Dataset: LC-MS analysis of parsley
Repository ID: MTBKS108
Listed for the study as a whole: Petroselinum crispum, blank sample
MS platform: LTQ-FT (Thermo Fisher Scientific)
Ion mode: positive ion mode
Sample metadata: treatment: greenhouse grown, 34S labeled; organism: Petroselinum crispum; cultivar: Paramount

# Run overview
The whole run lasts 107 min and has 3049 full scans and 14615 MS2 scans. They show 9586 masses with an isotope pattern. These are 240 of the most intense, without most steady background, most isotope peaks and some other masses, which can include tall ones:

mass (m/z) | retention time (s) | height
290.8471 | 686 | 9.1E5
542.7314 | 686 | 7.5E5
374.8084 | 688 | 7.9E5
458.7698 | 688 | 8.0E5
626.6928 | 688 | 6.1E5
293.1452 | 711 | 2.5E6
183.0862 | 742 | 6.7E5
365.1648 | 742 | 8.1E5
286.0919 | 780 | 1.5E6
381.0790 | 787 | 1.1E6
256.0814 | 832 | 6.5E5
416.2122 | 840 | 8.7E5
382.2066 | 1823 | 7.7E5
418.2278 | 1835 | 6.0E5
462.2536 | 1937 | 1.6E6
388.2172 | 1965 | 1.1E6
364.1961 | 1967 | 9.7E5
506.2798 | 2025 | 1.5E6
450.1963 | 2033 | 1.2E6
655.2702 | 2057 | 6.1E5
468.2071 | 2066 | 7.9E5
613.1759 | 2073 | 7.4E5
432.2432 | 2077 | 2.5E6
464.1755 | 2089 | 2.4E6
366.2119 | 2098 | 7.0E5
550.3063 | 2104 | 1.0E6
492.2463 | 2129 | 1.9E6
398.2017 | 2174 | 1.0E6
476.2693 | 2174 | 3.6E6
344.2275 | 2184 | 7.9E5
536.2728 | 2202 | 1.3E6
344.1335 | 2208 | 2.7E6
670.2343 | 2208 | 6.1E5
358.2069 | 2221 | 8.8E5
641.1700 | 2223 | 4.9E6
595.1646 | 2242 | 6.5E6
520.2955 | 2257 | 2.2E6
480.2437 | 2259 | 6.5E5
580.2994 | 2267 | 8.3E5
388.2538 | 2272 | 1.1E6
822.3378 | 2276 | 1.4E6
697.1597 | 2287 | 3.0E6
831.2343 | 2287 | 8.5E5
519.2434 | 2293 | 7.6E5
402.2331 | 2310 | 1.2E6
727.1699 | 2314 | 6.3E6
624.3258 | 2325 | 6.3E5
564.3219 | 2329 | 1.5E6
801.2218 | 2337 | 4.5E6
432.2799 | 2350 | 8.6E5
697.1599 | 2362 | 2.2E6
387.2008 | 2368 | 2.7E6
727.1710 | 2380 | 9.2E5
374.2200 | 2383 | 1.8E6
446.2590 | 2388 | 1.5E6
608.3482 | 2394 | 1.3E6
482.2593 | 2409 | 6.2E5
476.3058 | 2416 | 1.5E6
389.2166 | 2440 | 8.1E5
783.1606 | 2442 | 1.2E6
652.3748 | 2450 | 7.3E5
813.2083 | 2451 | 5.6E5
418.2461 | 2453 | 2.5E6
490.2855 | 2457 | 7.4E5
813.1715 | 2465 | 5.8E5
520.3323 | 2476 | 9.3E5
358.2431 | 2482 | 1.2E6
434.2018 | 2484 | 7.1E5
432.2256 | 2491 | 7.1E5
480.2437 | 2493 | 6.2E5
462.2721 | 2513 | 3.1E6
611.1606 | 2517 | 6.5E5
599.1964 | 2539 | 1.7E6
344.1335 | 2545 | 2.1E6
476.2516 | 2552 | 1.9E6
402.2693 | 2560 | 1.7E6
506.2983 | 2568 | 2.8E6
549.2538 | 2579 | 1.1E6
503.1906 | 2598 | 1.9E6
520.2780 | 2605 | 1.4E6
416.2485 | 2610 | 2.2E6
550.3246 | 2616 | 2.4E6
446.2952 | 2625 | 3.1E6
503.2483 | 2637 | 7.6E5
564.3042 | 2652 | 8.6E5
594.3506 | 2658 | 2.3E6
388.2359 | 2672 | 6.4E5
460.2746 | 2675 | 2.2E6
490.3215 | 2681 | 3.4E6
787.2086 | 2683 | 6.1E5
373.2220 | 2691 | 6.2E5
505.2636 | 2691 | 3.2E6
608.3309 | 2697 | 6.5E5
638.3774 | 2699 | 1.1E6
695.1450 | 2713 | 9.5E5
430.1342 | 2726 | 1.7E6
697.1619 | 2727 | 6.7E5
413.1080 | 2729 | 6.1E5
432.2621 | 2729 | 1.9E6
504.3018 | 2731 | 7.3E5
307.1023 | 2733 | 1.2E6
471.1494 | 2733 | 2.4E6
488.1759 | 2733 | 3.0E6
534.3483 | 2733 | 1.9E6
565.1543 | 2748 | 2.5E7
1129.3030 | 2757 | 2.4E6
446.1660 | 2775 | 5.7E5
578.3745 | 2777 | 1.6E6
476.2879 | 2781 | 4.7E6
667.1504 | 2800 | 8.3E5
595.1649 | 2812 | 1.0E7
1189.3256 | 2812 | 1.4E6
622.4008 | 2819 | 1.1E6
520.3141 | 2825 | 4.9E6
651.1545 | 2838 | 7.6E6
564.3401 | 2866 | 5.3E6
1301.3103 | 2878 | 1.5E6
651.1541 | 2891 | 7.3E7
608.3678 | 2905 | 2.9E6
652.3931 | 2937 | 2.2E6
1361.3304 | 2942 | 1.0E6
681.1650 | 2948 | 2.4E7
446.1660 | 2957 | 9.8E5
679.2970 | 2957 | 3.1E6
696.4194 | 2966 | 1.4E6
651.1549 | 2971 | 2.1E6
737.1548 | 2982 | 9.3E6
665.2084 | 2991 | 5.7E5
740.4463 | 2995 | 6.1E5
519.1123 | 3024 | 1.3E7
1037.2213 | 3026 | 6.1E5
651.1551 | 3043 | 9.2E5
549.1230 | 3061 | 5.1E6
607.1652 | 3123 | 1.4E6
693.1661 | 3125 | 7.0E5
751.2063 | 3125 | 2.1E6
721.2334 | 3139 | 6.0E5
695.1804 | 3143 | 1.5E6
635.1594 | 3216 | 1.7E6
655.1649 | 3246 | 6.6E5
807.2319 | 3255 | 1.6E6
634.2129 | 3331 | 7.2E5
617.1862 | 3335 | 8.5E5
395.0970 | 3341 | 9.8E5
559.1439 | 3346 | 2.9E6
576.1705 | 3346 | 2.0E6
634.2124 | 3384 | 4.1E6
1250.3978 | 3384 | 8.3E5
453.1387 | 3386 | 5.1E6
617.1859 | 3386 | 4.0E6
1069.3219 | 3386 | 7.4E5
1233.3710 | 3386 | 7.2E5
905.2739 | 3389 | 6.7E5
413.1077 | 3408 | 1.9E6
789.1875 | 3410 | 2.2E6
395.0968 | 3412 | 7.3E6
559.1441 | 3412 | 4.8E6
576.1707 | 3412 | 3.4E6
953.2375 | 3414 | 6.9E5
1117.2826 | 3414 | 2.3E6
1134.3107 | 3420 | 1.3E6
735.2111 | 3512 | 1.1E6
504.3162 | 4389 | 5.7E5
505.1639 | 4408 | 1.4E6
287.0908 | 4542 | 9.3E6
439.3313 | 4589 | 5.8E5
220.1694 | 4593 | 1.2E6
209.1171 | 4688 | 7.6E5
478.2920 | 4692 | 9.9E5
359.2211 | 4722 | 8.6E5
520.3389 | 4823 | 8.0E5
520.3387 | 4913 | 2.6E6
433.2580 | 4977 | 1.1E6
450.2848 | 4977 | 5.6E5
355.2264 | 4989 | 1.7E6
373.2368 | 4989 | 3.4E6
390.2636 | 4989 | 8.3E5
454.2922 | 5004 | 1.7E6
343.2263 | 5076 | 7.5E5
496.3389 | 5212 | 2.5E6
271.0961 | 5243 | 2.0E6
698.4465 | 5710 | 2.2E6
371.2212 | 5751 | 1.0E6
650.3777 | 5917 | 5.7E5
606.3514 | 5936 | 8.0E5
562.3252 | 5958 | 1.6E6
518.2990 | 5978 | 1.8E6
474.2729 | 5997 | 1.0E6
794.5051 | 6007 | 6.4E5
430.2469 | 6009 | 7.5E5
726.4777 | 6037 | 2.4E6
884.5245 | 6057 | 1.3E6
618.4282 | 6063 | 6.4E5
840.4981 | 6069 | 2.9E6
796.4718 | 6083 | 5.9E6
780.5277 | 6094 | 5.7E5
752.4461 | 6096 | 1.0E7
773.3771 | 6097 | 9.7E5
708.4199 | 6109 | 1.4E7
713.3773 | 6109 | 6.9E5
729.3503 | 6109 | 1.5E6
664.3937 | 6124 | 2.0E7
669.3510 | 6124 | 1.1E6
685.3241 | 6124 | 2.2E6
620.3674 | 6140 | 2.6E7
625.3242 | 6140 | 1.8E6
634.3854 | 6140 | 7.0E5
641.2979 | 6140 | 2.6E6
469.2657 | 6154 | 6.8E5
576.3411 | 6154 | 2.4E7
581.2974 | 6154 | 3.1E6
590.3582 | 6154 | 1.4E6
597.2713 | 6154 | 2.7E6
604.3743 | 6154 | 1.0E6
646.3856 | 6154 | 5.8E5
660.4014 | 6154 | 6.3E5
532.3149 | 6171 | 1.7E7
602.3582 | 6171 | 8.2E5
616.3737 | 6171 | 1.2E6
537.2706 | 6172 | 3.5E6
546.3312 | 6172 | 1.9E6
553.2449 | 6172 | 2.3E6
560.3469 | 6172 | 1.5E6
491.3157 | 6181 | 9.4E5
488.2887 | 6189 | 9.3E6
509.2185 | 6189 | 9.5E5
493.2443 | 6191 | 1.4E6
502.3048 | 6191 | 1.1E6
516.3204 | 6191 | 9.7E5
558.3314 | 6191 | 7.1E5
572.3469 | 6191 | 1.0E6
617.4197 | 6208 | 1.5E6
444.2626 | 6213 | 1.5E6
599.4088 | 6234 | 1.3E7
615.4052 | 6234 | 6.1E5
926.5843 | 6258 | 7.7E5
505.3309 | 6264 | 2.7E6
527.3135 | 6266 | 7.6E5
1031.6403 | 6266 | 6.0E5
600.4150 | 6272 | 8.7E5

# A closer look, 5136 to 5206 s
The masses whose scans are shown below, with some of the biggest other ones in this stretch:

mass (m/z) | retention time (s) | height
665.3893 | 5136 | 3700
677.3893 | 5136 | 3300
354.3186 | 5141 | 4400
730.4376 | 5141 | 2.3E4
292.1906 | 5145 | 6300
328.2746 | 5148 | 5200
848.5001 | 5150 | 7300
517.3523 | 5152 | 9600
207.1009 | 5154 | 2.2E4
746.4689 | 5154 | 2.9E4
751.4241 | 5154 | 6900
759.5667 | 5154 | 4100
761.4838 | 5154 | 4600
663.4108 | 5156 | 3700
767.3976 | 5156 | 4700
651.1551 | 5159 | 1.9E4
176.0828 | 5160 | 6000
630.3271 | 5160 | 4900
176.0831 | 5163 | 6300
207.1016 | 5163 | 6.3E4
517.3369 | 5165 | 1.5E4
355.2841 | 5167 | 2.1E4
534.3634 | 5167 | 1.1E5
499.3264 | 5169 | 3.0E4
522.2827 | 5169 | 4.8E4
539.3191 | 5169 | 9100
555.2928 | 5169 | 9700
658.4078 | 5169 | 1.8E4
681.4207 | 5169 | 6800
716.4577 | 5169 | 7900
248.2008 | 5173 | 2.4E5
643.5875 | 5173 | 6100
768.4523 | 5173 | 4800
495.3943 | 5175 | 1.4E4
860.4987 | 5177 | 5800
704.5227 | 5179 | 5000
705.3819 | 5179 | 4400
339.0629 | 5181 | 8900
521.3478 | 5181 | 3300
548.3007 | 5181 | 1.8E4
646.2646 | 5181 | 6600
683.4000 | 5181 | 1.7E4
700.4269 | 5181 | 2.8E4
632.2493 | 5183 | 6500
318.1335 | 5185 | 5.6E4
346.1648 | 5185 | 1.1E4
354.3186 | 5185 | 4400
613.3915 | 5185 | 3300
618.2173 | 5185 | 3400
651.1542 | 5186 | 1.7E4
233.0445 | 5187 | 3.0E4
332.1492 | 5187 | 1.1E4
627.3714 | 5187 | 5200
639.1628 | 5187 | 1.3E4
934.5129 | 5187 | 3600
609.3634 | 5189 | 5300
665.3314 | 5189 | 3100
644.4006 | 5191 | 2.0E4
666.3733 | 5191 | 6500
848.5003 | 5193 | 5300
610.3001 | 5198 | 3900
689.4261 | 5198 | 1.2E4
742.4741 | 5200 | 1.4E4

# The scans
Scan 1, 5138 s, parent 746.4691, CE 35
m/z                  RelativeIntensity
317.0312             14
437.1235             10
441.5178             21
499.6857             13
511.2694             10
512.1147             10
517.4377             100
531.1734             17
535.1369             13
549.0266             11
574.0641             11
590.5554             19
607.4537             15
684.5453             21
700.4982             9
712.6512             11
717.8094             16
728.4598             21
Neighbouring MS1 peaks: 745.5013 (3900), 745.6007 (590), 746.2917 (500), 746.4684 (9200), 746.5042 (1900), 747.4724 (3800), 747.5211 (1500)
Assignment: Losses from the precursor: H2O to 728.4598. No formula scored well. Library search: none.

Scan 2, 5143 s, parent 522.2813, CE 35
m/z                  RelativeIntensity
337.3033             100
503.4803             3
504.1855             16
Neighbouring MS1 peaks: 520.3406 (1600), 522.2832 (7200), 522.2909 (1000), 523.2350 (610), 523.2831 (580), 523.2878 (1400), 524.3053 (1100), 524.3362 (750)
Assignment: Ranked ion formulas (unconfirmed): C24H45NO9P+ 0.21. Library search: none.

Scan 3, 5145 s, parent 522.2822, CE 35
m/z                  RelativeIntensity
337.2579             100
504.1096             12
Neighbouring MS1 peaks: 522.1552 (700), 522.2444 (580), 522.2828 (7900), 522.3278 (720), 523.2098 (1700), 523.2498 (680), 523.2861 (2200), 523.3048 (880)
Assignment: Ranked ion formulas (unconfirmed): C24H45NO9P+ 0.35. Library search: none.

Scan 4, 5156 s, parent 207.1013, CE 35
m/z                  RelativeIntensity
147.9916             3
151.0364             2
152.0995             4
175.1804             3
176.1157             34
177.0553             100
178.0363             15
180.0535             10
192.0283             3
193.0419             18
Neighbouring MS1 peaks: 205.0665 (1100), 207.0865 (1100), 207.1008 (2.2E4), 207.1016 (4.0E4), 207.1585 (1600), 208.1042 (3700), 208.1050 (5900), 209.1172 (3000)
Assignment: Best ion formula, uncertain: C12H15O3+. (p = 0.68).
Chance of each structure for C12H14O3 [M+H]+:
5-methoxy-2,8-dimethyl-2,3-dihydrochromen-4-one, COc1ccc(C)c2c1C(=O)CC(C)O2 0.11
not listed 0.89
Assigned peaks:
177.0553 = C10H9O3+ loss of C2H6

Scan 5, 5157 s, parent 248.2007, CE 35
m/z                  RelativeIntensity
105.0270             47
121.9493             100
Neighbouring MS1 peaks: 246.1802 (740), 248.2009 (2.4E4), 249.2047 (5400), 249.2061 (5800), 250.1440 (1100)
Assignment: Composition C16H26NO+; not identified further. A better scan would help confirm this. Some main peaks are unassigned, so the spectrum may be mixed.

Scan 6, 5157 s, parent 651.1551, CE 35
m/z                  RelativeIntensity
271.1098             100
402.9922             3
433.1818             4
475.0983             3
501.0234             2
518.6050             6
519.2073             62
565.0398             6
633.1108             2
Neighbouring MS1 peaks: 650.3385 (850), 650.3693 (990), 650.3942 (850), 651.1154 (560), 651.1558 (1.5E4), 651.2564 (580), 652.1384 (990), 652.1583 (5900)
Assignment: Composition C29H31O17+; not identified further. A better scan would help confirm this.

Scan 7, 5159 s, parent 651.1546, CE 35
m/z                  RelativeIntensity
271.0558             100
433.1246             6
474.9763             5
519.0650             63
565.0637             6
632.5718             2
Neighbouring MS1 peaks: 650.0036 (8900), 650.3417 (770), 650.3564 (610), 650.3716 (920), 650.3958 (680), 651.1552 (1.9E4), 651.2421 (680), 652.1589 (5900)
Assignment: Composition C29H31O17+; not identified further. A better scan would help confirm this.

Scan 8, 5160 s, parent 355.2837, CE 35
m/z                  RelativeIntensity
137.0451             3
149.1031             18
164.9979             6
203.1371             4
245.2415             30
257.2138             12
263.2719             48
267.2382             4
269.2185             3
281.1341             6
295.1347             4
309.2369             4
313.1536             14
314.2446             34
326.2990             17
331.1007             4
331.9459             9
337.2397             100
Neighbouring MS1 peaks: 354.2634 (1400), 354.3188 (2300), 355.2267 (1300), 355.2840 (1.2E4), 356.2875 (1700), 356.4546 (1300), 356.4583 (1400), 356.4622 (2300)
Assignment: Best ion formula, uncertain: C21H39O4+. Some main peaks are unassigned, so the spectrum may be mixed.

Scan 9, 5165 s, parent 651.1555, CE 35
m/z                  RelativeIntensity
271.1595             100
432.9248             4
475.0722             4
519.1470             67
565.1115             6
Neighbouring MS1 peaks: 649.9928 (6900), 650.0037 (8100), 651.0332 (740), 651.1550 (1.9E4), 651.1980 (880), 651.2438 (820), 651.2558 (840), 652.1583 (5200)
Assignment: Composition C29H31O17+; not identified further. A better scan would help confirm this. Some main peaks are unassigned, so the spectrum may be mixed.

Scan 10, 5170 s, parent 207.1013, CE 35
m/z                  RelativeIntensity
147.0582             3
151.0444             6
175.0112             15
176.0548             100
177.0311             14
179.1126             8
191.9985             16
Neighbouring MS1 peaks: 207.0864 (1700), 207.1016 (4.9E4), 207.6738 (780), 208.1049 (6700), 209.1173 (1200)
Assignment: Composition C12H15O3+; not identified further. A better scan would help confirm this. Some main peaks are unassigned, so the spectrum may be mixed.

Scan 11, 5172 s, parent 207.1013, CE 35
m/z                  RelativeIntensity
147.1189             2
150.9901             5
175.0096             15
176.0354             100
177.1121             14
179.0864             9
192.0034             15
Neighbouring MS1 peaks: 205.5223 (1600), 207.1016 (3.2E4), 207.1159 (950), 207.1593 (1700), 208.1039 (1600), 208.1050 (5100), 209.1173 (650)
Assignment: Composition C12H15O3+; not identified further. A better scan would help confirm this. Some main peaks are unassigned, so the spectrum may be mixed.

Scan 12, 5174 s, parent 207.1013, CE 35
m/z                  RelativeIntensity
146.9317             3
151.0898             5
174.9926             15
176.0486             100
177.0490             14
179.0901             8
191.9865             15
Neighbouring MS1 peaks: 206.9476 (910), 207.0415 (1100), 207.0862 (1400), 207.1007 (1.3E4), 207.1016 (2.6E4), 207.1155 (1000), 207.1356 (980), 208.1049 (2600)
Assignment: Composition C12H15O3+; not identified further. A better scan would help confirm this. Some main peaks are unassigned, so the spectrum may be mixed.

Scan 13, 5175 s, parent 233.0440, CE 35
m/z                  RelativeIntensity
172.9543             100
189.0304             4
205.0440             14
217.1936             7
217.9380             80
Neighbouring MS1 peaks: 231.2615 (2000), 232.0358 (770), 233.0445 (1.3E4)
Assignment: Composition C12H9O5+; not identified further. A better scan would help confirm this. Some main peaks are unassigned, so the spectrum may be mixed.

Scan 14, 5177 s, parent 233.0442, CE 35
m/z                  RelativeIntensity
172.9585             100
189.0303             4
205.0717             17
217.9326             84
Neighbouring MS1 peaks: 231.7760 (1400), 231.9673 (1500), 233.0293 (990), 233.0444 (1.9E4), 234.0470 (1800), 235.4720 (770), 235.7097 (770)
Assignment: Composition C12H9O5+; not identified further. A better scan would help confirm this. Some main peaks are unassigned, so the spectrum may be mixed.

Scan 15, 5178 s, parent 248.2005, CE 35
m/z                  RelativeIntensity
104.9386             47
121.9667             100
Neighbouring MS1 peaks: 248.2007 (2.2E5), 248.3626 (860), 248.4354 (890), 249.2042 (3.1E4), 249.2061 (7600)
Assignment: Composition C16H26NO+; not identified further. A better scan would help confirm this. Some main peaks are unassigned, so the spectrum may be mixed.

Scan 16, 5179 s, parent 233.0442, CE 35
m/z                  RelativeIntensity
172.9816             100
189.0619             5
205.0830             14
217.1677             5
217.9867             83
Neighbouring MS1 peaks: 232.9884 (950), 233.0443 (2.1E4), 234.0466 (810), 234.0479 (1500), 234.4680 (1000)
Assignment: Composition C12H9O5+; not identified further. A better scan would help confirm this. Some main peaks are unassigned, so the spectrum may be mixed.

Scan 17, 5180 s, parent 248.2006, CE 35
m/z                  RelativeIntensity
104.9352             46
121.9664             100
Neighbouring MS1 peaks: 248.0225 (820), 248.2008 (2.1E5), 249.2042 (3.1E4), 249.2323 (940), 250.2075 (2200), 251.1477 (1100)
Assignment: Composition C16H26NO+; not identified further. A better scan would help confirm this. Some main peaks are unassigned, so the spectrum may be mixed.

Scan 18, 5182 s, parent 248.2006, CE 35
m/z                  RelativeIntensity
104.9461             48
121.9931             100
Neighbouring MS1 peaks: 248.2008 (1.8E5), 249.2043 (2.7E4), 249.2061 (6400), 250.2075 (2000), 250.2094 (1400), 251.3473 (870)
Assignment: Composition C16H26NO+; not identified further. A better scan would help confirm this. Some main peaks are unassigned, so the spectrum may be mixed.

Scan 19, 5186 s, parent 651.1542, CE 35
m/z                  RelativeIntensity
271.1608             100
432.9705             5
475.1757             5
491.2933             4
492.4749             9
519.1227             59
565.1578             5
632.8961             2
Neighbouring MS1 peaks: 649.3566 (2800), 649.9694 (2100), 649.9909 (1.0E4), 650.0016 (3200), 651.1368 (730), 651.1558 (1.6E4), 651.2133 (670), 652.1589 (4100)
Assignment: Composition C29H31O17+; not identified further. A better scan would help confirm this. Some main peaks are unassigned, so the spectrum may be mixed.

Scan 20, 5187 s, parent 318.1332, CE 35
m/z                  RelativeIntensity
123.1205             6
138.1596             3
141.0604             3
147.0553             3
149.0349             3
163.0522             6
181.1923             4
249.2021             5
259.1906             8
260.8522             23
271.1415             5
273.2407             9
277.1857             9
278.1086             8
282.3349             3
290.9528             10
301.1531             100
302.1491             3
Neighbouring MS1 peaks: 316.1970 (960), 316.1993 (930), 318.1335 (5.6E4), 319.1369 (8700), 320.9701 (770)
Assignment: Best ion formula, uncertain: C17H20NO5+. A better scan would help confirm this. Some main peaks are unassigned, so the spectrum may be mixed.

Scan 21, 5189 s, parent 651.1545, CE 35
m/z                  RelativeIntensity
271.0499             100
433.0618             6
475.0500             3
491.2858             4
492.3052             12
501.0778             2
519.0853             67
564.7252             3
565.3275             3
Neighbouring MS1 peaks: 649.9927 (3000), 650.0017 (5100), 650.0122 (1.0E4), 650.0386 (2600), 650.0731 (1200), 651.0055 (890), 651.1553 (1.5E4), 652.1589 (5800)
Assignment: Composition C29H31O17+; not identified further. A better scan would help confirm this. Some main peaks are unassigned, so the spectrum may be mixed.

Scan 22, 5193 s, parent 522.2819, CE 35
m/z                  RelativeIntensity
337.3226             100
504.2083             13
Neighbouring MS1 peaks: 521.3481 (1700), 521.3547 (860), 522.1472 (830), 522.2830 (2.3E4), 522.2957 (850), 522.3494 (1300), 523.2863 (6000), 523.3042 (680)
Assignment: Best ion formula, uncertain: C24H45NO9P+. A better scan would help confirm this. Some main peaks are unassigned, so the spectrum may be mixed.

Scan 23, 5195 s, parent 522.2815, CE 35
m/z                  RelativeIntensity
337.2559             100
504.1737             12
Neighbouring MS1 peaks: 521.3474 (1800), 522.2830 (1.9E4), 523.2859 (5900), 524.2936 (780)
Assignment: Best ion formula, uncertain: C24H45NO9P+. A better scan would help confirm this.

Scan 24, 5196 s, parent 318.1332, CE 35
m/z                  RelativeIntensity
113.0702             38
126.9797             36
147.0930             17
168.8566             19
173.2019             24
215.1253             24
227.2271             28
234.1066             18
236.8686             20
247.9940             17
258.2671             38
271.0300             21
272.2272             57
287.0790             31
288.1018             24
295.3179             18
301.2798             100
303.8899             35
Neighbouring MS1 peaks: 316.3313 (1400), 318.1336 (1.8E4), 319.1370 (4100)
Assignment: Best ion formula, uncertain: C17H20NO5+. A better scan would help confirm this. Some main peaks are unassigned, so the spectrum may be mixed.

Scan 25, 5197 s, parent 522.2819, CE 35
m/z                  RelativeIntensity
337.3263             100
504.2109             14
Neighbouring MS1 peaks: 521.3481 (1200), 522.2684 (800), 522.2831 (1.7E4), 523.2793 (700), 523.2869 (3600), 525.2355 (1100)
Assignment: Best ion formula, uncertain: C24H45NO9P+. A better scan would help confirm this. Some main peaks are unassigned, so the spectrum may be mixed.

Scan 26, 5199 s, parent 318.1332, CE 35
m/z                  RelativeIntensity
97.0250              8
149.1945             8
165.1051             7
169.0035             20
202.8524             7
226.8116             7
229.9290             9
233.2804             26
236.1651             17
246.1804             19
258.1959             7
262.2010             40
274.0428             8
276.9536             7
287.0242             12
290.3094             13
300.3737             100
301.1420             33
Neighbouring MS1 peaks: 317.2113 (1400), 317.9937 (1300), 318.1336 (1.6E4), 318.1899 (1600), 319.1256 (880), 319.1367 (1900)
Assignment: Best ion formula, uncertain: C17H20NO5+. A better scan would help confirm this. Some main peaks are unassigned, so the spectrum may be mixed.

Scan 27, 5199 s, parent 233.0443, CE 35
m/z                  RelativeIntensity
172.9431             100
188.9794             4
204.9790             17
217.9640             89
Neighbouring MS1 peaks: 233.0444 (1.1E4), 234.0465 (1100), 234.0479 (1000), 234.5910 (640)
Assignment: Likely inorganic or metal-containing ion. (p = 0.65)

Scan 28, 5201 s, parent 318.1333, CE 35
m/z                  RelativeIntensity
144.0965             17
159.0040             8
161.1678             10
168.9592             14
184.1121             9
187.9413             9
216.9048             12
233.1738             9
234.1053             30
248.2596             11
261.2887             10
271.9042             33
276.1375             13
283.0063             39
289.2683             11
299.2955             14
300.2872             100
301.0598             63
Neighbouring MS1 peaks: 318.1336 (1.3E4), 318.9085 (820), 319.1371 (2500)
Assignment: Best ion formula, uncertain: C17H20NO5+. A better scan would help confirm this. Some main peaks are unassigned, so the spectrum may be mixed.

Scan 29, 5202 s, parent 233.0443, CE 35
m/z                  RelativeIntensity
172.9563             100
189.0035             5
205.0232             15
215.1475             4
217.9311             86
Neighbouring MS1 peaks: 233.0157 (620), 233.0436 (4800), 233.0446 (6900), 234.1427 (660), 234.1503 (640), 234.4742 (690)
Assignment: Likely inorganic or metal-containing ion. (p = 0.65)

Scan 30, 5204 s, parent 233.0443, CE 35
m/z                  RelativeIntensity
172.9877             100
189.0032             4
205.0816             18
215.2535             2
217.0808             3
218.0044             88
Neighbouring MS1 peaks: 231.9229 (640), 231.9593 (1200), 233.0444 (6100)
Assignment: Composition C12H9O5+; not identified further. A better scan would help confirm this. Some main peaks are unassigned, so the spectrum may be mixed.

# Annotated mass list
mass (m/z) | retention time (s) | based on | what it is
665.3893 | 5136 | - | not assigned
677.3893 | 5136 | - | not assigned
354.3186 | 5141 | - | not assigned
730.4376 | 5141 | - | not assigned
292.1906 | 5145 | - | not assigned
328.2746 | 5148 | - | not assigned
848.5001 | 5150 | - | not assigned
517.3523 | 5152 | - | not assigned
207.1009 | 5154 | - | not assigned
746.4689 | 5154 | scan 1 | not assigned
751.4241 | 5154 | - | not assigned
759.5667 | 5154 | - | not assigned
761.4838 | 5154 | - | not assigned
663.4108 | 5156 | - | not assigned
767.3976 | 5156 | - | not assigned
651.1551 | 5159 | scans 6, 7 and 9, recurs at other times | probably C29H31O17+ (perhaps background, or a peak's tail)
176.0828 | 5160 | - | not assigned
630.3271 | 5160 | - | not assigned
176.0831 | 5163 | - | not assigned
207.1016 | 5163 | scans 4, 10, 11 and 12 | tentatively C12H15O3+
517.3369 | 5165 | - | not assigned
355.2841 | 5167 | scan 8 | tentatively C21H39O4+ (the spectrum may be mixed)
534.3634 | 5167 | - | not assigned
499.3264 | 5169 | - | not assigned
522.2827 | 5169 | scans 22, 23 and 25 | tentatively C24H45NO9P+ (the spectrum may be mixed)
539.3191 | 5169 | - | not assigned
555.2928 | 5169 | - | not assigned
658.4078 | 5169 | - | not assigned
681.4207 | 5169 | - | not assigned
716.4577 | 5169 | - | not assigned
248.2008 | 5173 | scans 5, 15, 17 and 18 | probably C16H26NO+ (the spectrum may be mixed)
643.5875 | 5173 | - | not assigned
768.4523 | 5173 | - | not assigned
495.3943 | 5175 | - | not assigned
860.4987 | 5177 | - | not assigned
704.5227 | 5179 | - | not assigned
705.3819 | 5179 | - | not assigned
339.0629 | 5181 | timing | probably [M+K]+ of the molecule that gives 318.1335 (tentatively C17H16O5)
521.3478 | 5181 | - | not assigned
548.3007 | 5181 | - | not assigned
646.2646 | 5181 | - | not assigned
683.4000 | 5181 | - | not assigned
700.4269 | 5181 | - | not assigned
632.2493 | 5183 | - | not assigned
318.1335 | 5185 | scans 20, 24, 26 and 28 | tentatively C17H20NO5+ (the spectrum may be mixed), which with 339.0629 and 639.1628 fits [M+NH4]+ of C17H16O5
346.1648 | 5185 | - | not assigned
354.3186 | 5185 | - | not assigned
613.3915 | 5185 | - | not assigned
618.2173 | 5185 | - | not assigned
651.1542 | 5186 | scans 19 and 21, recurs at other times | probably C29H31O17+ (the spectrum may be mixed) (perhaps background, or a peak's tail)
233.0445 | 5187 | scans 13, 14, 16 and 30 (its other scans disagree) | probably C12H9O5+ (the spectrum may be mixed)
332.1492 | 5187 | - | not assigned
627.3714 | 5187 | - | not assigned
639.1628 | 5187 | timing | probably [2M+K]+ of the molecule that gives 318.1335 (tentatively C17H16O5)
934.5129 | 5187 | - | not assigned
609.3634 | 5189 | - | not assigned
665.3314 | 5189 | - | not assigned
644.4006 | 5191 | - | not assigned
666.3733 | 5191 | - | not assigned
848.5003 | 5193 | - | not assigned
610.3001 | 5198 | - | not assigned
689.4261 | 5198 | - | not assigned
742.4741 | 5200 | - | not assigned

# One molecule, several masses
- At 5185 s, 3 masses probably come from one molecule, C17H16O5: 318.1335 [M+NH4]+, 339.0629 [M+K]+ and 639.1628 [2M+K]+.